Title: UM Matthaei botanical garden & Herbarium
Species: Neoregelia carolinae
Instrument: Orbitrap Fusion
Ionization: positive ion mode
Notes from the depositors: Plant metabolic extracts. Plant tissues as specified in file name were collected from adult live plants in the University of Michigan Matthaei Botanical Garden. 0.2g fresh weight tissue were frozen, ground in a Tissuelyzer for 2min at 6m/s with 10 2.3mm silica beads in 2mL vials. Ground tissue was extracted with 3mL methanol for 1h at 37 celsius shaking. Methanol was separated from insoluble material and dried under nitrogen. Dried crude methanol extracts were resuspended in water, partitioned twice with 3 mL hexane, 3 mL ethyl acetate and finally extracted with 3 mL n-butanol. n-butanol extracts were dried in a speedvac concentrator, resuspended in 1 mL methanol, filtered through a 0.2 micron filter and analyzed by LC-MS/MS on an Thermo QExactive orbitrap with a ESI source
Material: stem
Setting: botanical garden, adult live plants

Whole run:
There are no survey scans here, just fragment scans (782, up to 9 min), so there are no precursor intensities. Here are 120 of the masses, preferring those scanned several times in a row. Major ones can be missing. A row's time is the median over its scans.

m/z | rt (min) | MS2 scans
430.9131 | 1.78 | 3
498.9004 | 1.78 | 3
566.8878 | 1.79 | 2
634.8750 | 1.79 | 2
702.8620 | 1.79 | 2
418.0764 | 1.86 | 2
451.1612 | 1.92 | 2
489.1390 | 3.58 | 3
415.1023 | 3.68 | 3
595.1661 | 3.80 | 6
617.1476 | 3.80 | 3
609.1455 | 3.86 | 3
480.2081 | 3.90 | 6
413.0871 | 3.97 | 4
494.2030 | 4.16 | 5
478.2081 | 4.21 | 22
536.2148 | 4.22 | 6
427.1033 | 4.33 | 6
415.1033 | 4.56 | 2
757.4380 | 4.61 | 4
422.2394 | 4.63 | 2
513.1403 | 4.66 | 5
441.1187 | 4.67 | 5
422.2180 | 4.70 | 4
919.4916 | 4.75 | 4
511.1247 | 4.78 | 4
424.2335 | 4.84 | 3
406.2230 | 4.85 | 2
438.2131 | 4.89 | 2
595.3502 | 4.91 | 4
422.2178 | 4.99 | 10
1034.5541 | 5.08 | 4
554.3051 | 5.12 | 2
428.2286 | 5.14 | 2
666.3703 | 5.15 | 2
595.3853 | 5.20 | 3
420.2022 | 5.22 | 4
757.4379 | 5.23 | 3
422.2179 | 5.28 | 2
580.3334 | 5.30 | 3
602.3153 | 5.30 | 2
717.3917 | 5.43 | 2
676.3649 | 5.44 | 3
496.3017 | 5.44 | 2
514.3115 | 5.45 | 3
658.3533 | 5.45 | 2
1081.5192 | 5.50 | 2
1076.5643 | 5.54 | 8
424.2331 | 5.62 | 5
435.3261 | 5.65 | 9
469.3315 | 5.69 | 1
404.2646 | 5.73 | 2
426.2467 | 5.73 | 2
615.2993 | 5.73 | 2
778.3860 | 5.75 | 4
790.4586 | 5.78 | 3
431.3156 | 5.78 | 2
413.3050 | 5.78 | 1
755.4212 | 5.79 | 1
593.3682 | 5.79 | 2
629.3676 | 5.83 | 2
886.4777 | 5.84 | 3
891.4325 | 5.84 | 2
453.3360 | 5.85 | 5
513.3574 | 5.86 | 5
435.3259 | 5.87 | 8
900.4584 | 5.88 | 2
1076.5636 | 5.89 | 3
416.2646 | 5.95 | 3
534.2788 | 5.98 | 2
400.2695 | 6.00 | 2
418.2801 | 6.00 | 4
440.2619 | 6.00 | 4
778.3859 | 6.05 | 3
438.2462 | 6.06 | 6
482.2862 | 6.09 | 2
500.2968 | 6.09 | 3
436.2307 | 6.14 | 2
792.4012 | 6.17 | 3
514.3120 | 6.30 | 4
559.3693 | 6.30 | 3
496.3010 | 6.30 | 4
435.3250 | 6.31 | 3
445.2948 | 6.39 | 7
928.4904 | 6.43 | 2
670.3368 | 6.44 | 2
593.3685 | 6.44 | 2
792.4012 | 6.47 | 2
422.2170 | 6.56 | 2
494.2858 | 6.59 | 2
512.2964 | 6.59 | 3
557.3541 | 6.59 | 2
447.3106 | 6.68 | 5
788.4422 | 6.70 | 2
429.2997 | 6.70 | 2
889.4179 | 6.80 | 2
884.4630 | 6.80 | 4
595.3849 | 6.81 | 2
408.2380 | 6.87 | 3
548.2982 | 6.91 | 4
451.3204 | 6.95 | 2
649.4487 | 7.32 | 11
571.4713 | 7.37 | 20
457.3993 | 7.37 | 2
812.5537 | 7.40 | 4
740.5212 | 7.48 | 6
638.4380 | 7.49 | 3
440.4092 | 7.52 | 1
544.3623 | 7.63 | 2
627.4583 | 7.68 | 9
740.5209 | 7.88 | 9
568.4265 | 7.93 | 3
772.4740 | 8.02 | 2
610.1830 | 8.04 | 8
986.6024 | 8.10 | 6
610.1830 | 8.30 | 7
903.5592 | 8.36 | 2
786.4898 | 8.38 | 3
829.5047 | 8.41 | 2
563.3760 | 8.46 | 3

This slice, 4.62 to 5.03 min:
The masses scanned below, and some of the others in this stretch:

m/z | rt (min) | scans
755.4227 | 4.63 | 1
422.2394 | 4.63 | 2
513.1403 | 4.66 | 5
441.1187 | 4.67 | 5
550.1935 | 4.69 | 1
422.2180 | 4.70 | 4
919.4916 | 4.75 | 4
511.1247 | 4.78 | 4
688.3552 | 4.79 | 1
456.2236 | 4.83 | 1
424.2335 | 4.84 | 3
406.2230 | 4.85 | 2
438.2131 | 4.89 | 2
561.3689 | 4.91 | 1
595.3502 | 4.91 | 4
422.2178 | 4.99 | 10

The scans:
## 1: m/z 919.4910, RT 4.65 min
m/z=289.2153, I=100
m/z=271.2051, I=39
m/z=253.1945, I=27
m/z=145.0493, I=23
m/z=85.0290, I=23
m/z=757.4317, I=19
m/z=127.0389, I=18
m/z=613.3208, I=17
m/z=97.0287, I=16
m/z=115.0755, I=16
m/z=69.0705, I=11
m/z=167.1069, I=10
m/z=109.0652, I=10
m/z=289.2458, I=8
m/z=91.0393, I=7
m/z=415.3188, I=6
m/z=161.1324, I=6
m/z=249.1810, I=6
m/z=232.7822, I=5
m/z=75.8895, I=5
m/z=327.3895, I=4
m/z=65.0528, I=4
The ion is C45H75O19+. Likely class: Steroids and steroid derivatives.
Assigned peaks: 613.3208 C31H49O12+; 289.2153 C19H29O2+; 271.2051 C19H27O+; 253.1945 C19H25+; 167.1069 C10H15O2+; 161.1324 C12H17+; 145.0493 C6H9O4+; 127.0389 C6H7O3+; 115.0755 C6H11O2+; 109.0652 C7H9O+; 97.0287 C5H5O2+; 91.0393 C3H7O3+; 85.0290 C4H5O2+; 69.0705 C5H9+
Chance of each structure for C45H74O19 [M+H]+: CC(CCC1(O)OC2CC3C4CC=C5CC(OC6OC(CO)C(OC7OC(CO)C(O)C(O)C7O)C(O)C6O)CCC5(C)C4CCC3(C)C2C1C)COC1OC(CO)C(O)C(O)C1O 0.05; CC(CCC1(O)OC2CC3C4CC=C5CC(OC6OC(CO)C(O)C(O)C6OC6OC(CO)C(O)C(O)C6O)CCC5(C)C4CCC3(C)C2C1C)COC1OC(CO)C(O)C(O)C1O 0.04; Melongoside O, CC(CCC1(O)OC2CC3C4CC=C5CC(OC6OC(CO)C(O)C(OC7OC(CO)C(O)C(O)C7O)C6O)CCC5(C)C4CCC3(C)C2C1C)COC1OC(CO)C(O)C(O)C1O 0.04; other 0.87

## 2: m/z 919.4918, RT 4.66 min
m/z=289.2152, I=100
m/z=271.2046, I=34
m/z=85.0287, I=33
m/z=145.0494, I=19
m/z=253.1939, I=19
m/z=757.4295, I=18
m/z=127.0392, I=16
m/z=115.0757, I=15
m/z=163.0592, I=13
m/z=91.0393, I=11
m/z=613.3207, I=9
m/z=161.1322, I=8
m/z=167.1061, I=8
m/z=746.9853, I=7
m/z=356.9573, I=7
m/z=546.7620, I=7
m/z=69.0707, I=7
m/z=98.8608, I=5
The ion is C45H75O19+. Likely class: Steroids and steroid derivatives.
Assigned peaks: 613.3207 C31H49O12+; 289.2152 C19H29O2+; 271.2046 C19H27O+; 167.1061 C10H15O2+; 161.1322 C12H17+; 145.0494 C6H9O4+; 127.0392 C6H7O3+; 115.0757 C6H11O2+; 91.0393 C3H7O3+; 85.0287 C4H5O2+; 69.0707 C5H9+
Chance of each structure for C45H74O19 [M+H]+: CC(CCC1(O)OC2CC3C4CC=C5CC(OC6OC(CO)C(OC7OC(CO)C(O)C(O)C7O)C(O)C6O)CCC5(C)C4CCC3(C)C2C1C)COC1OC(CO)C(O)C(O)C1O 0.05; CC(CCC1(O)OC2CC3C4CC=C5CC(OC6OC(CO)C(O)C(O)C6OC6OC(CO)C(O)C(O)C6O)CCC5(C)C4CCC3(C)C2C1C)COC1OC(CO)C(O)C(O)C1O 0.04; Melongoside O, CC(CCC1(O)OC2CC3C4CC=C5CC(OC6OC(CO)C(O)C(OC7OC(CO)C(O)C(O)C7O)C6O)CCC5(C)C4CCC3(C)C2C1C)COC1OC(CO)C(O)C(O)C1O 0.04; other 0.87

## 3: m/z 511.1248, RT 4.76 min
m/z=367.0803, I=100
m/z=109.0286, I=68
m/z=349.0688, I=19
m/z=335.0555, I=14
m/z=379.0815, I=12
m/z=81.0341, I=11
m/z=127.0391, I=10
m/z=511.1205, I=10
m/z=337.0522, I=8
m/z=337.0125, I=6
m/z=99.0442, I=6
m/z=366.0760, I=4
Ion formula probably C26H23O11+.
Assigned peaks: 511.1205 precursor; 379.0815 C21H15O7+ (loss of C5H8O4); 367.0803 C20H15O7+ (loss of C6H8O4); 335.0555 C19H11O6+ (loss of C7H12O5); 127.0391 C6H7O3+; 109.0286 C6H5O2+; 99.0442 C5H7O2+; 81.0341 C5H5O+

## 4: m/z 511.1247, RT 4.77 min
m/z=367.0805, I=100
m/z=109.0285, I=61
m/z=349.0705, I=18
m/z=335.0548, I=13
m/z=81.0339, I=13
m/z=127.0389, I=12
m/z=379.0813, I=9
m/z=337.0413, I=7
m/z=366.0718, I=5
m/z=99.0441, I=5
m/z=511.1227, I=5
Ion formula probably C26H23O11+.
Assigned peaks: 511.1227 precursor; 379.0813 C21H15O7+ (loss of C5H8O4); 367.0805 C20H15O7+ (loss of C6H8O4); 349.0705 C20H13O6+ (loss of C6H10O5); 335.0548 C19H11O6+ (loss of C7H12O5); 127.0389 C6H7O3+; 109.0285 C6H5O2+; 99.0441 C5H7O2+; 81.0339 C5H5O+

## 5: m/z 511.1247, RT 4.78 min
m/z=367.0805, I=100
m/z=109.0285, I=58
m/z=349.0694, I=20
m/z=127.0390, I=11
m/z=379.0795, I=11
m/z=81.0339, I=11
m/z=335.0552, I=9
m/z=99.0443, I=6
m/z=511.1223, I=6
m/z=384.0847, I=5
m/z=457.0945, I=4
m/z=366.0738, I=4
Ion formula probably C26H23O11+.
Assigned peaks: 511.1223 precursor; 457.0945 C26H17O8+ (loss of 3 H2O); 367.0805 C20H15O7+ (loss of C6H8O4); 349.0694 C20H13O6+ (loss of C6H10O5); 335.0552 C19H11O6+ (loss of C7H12O5); 127.0390 C6H7O3+; 109.0285 C6H5O2+; 99.0443 C5H7O2+; 81.0339 C5H5O+

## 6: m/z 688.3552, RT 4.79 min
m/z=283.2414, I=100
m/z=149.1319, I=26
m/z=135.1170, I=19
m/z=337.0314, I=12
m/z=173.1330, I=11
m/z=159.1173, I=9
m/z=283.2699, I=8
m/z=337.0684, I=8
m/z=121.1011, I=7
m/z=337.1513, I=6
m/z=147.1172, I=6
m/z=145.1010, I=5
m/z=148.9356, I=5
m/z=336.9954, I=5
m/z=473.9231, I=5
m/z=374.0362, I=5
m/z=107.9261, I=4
Likely formula C33H50O14 ([M+NH4]+, ion C33H54NO14+). A better scan would help confirm this.
Assigned peaks: 374.0362 C13H12NO12+; 337.1513 C14H25O9+; 283.2414 C21H31+; 173.1330 C13H17+; 159.1173 C12H15+; 149.1319 C11H17+; 147.1172 C11H15+; 145.1010 C11H13+; 135.1170 C10H15+; 121.1011 C9H13+

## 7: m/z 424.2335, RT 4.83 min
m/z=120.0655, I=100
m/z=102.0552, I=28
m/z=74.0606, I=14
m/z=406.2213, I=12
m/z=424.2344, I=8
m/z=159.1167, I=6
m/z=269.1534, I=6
The ion is C22H34NO7+.
Assigned peaks: 424.2344 precursor; 406.2213 C22H32NO6+ (loss of H2O); 159.1167 C12H15+; 120.0655 C4H10NO3+; 102.0552 C4H8NO2+; 74.0606 C3H8NO+

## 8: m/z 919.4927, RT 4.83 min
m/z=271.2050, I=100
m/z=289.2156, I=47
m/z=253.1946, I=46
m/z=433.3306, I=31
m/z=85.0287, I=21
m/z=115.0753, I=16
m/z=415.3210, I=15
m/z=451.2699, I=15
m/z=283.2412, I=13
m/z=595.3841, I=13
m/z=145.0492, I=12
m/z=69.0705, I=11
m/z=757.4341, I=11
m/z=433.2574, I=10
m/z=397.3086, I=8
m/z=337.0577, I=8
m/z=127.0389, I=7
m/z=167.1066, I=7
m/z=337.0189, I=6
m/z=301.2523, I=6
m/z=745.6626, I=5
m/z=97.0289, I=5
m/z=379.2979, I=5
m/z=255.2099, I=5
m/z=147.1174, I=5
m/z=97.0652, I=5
The ion is C45H75O19+. Likely class: Steroids and steroid derivatives.
Assigned peaks: 757.4341 C39H65O14+ (loss of C6H10O5); 595.3841 C33H55O9+; 451.2699 C25H39O7+; 433.3306 C27H45O4+; 433.2574 C25H37O6+; 415.3210 C27H43O3+; 397.3086 C27H41O2+; 379.2979 C27H39O+; 337.0189 C14H9O10+; 301.2523 C21H33O+; 289.2156 C19H29O2+; 283.2412 C21H31+; 271.2050 C19H27O+; 255.2099 C19H27+; 253.1946 C19H25+; 167.1066 C10H15O2+; 147.1174 C11H15+; 145.0492 C6H9O4+; 127.0389 C6H7O3+; 115.0753 C6H11O2+; 97.0652 C6H9O+; 97.0289 C5H5O2+; 85.0287 C4H5O2+; 69.0705 C5H9+
Chance of each structure for C45H74O19 [M+H]+: CC(CCC1(O)OC2CC3C4CC=C5CC(OC6OC(CO)C(OC7OC(CO)C(O)C(O)C7O)C(O)C6O)CCC5(C)C4CCC3(C)C2C1C)COC1OC(CO)C(O)C(O)C1O 0.04; Melongoside O, CC(CCC1(O)OC2CC3C4CC=C5CC(OC6OC(CO)C(O)C(OC7OC(CO)C(O)C(O)C7O)C6O)CCC5(C)C4CCC3(C)C2C1C)COC1OC(CO)C(O)C(O)C1O 0.04; CC(CCC1(O)OC2CC3C4CC=C5CC(OC6OC(CO)C(O)C(O)C6OC6OC(CO)C(O)C(O)C6O)CCC5(C)C4CCC3(C)C2C1C)COC1OC(CO)C(O)C(O)C1O 0.03; other 0.89

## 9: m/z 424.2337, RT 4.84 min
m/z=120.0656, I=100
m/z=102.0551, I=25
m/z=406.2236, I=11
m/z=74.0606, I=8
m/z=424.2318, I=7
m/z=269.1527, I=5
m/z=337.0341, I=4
The ion is C22H34NO7+.
Assigned peaks: 424.2318 precursor; 406.2236 C22H32NO6+ (loss of H2O); 120.0656 C4H10NO3+; 102.0551 C4H8NO2+; 74.0606 C3H8NO+

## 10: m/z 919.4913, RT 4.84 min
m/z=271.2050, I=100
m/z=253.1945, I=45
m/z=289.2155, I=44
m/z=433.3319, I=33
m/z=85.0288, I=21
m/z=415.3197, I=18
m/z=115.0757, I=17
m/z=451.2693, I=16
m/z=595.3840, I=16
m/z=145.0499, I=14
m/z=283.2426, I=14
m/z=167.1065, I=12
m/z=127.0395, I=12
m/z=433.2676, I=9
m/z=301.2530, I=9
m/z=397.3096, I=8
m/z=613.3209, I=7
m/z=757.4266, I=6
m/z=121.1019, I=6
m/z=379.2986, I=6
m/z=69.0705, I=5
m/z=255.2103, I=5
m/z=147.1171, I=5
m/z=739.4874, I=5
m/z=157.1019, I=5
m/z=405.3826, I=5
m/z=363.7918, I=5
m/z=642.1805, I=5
The ion is C45H75O19+. Likely class: Steroids and steroid derivatives.
Assigned peaks: 739.4874 C37H71O14+ (loss of C8H4O5); 613.3209 C31H49O12+; 595.3840 C33H55O9+; 451.2693 C25H39O7+; 433.3319 C27H45O4+; 415.3197 C27H43O3+; 397.3096 C27H41O2+; 379.2986 C27H39O+; 301.2530 C21H33O+; 289.2155 C19H29O2+; 283.2426 C21H31+; 271.2050 C19H27O+; 255.2103 C19H27+; 253.1945 C19H25+; 167.1065 C10H15O2+; 157.1019 C12H13+; 147.1171 C11H15+; 145.0499 C6H9O4+; 127.0395 C6H7O3+; 121.1019 C9H13+; 115.0757 C6H11O2+; 85.0288 C4H5O2+; 69.0705 C5H9+
Chance of each structure for C45H74O19 [M+H]+: CC(CCC1(O)OC2CC3C4CC=C5CC(OC6OC(CO)C(OC7OC(CO)C(O)C(O)C7O)C(O)C6O)CCC5(C)C4CCC3(C)C2C1C)COC1OC(CO)C(O)C(O)C1O 0.04; Melongoside O, CC(CCC1(O)OC2CC3C4CC=C5CC(OC6OC(CO)C(O)C(OC7OC(CO)C(O)C(O)C7O)C6O)CCC5(C)C4CCC3(C)C2C1C)COC1OC(CO)C(O)C(O)C1O 0.04; CC(CCC1(O)OC2CC3C4CC=C5CC(OC6OC(CO)C(O)C(O)C6OC6OC(CO)C(O)C(O)C6O)CCC5(C)C4CCC3(C)C2C1C)COC1OC(CO)C(O)C(O)C1O 0.03; other 0.89

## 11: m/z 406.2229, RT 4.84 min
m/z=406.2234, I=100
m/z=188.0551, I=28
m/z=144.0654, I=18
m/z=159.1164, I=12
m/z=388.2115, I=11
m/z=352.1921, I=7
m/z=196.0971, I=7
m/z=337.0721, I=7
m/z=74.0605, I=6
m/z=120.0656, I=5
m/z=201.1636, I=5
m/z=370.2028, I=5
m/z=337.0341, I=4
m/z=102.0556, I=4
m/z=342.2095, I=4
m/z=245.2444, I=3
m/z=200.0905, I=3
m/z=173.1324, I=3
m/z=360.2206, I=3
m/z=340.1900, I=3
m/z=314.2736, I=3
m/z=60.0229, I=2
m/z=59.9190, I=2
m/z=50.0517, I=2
Likely formula C22H31NO6 ([M+H]+, ion C22H32NO6+).
Assigned peaks: 406.2234 precursor; 388.2115 C22H30NO5+ (loss of H2O); 370.2028 C22H28NO4+ (loss of 2 H2O); 352.1921 C22H26NO3+ (loss of 3 H2O); 340.1900 C21H26NO3+; 201.1636 C15H21+; 196.0971 C10H14NO3+; 188.0551 C7H10NO5+; 173.1324 C13H17+; 159.1164 C12H15+; 144.0654 C6H10NO3+; 120.0656 C4H10NO3+; 102.0556 C4H8NO2+; 74.0605 C3H8NO+
Chance of each structure for C22H31NO6 [M+H]+: Pallidorosetin B, CN1C(=O)C(=C(O)C2(C)C(C=CCO)C=CC3CC(CO)CCC32)C(=O)C1CO 0.48; other 0.52

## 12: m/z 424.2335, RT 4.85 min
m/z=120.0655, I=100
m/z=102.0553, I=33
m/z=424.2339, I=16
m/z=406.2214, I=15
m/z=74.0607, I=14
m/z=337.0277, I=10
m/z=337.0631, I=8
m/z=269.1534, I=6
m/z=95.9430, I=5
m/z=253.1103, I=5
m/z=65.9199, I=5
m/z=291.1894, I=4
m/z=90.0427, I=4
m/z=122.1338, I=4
The ion is C22H34NO7+.
Assigned peaks: 424.2339 precursor; 406.2214 C22H32NO6+ (loss of H2O); 120.0655 C4H10NO3+; 102.0553 C4H8NO2+; 74.0607 C3H8NO+

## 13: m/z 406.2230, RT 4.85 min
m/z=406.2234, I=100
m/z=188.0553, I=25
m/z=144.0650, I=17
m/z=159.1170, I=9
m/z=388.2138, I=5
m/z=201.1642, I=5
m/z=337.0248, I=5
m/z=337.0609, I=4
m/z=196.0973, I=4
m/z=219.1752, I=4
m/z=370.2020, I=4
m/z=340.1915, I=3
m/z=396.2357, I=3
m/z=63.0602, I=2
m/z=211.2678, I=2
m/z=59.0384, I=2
Ion formula probably C22H32NO6+.
Assigned peaks: 406.2234 precursor; 388.2138 C22H30NO5+ (loss of H2O); 370.2020 C22H28NO4+ (loss of 2 H2O); 340.1915 C21H26NO3+; 219.1752 C15H23O+ (loss of C7H9NO5); 201.1642 C15H21+; 196.0973 C10H14NO3+; 188.0553 C7H10NO5+; 159.1170 C12H15+; 144.0650 C6H10NO3+
Chance of each structure for C22H31NO6 [M+H]+: Pallidorosetin B, CN1C(=O)C(=C(O)C2(C)C(C=CCO)C=CC3CC(CO)CCC32)C(=O)C1CO 0.34; CC1CCC2C(C=CC(C3C(C)[O+]3[O-])C2(C)C(O)=C2C(=O)C(CO)N(C)C2=O)C1 0.14; other 0.52

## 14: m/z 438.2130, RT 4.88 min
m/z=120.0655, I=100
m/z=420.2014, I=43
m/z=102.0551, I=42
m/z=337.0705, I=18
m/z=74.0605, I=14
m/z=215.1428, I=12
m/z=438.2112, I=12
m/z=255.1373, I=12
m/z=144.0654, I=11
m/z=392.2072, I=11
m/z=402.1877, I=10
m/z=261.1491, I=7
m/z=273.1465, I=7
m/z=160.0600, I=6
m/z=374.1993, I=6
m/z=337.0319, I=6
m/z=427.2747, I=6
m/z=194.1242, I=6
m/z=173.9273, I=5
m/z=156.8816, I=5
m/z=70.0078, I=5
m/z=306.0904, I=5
Ion formula probably C22H32NO8+.
Assigned peaks: 438.2112 precursor; 420.2014 C22H30NO7+ (loss of H2O); 392.2072 C21H30NO6+ (loss of CH2O2); 261.1491 C16H21O3+ (loss of C6H11NO5); 255.1373 C17H19O2+ (loss of C5H13NO6); 215.1428 C15H19O+; 160.0600 C6H10NO4+; 144.0654 C6H10NO3+; 120.0655 C4H10NO3+; 102.0551 C4H8NO2+; 74.0605 C3H8NO+

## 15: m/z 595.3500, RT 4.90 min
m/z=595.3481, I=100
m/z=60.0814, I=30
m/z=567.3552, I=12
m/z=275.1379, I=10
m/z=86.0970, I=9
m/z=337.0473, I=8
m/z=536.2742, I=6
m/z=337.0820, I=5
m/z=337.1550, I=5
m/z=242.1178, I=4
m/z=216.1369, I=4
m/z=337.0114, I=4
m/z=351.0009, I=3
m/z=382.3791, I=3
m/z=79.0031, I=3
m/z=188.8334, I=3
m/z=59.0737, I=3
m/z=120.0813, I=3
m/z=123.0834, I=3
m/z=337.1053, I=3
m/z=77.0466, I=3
Precursor loses CO to 567.3552. Small ions: 120.0813 C8H10N+, 86.0970 C5H12N+, 60.0814 C3H10N+. Often a marker: 86.0970 (leucine or isoleucine immonium); isomers are possible.

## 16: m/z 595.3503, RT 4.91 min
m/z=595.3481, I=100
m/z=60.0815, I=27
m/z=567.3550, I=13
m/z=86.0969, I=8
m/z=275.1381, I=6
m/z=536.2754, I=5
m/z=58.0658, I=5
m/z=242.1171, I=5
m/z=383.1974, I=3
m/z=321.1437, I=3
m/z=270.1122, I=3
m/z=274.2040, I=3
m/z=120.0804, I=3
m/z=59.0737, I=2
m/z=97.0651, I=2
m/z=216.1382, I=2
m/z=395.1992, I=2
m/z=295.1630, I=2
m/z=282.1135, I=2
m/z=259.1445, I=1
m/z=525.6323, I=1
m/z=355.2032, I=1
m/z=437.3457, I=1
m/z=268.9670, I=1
Precursor loses CO to 567.3550, C3H9N to 536.2754. Small ions: 120.0804 C8H10N+, 97.0651 C6H9O+, 86.0969 C5H12N+, 60.0815 C3H10N+, 58.0658 C3H8N+. Often a marker: 86.0969 (leucine or isoleucine immonium); isomers are possible.

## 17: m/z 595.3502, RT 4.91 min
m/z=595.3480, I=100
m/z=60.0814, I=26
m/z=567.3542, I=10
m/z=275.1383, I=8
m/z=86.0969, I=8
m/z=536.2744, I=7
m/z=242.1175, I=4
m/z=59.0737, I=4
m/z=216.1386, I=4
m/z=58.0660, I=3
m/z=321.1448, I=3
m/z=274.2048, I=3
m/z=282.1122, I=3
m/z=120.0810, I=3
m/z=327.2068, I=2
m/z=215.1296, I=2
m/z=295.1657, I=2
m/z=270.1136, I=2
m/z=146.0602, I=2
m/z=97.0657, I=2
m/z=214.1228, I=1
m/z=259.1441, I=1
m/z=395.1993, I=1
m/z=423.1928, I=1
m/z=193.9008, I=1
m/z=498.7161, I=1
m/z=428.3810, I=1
Precursor loses CO to 567.3542. Small ions: 120.0810 C8H10N+, 97.0657 C6H9O+, 86.0969 C5H12N+, 60.0814 C3H10N+, 58.0660 C3H8N+. Often a marker: 86.0969 (leucine or isoleucine immonium); isomers are possible.

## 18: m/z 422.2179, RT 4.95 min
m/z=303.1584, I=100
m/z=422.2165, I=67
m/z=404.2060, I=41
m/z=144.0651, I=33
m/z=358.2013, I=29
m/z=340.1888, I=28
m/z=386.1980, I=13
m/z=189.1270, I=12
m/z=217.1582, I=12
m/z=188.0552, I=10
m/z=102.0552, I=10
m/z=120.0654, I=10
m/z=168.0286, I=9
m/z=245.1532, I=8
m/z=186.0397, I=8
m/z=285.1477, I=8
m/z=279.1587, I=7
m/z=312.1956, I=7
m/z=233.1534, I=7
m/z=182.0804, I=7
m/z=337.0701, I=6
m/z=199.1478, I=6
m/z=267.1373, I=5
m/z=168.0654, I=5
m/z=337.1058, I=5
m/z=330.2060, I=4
Likely formula C22H31NO7 ([M+H]+, ion C22H32NO7+).
Assigned peaks: 422.2165 precursor; 404.2060 C22H30NO6+ (loss of H2O); 386.1980 C22H28NO5+ (loss of 2 H2O); 358.2013 C21H28NO4+ (loss of CH2O2 + H2O); 340.1888 C18H28O6+•; 330.2060 C20H28NO3+ (loss of C2H4O4); 312.1956 C20H26NO2+ (loss of C2H6O5); 303.1584 C18H23O4+ (loss of C4H9NO3); 285.1477 C18H21O3+ (loss of C4H11NO4); 279.1587 C16H23O4+ (loss of C6H9NO3); 245.1532 C16H21O2+ (loss of C6H11NO5); 233.1534 C15H21O2+ (loss of C7H11NO5); 217.1582 C15H21O+; 199.1478 C15H19+; 189.1270 C13H17O+; 188.0552 C7H10NO5+; 186.0397 C7H8NO5+; 182.0804 C9H12NO3+; 168.0654 C8H10NO3+; 168.0286 C7H6NO4+; 144.0651 C6H10NO3+; 120.0654 C4H10NO3+; 102.0552 C4H8NO2+

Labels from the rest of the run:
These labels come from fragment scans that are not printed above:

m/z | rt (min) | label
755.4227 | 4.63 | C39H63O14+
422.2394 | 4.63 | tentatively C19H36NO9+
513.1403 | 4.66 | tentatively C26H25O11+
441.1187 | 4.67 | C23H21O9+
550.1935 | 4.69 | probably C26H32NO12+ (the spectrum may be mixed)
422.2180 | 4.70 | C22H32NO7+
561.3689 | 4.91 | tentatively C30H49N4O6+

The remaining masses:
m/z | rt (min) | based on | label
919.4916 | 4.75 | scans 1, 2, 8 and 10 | C45H75O19+
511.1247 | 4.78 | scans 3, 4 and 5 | tentatively C26H23O11+
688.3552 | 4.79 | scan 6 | probably C33H50O14 [M+NH4]+
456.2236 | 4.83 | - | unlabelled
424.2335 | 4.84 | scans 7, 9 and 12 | C22H34NO7+
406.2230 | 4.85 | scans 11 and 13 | probably C22H31NO6 [M+H]+
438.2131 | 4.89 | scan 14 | tentatively C22H32NO8+
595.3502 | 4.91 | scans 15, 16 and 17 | unlabelled
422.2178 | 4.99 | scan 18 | probably C22H31NO7 [M+H]+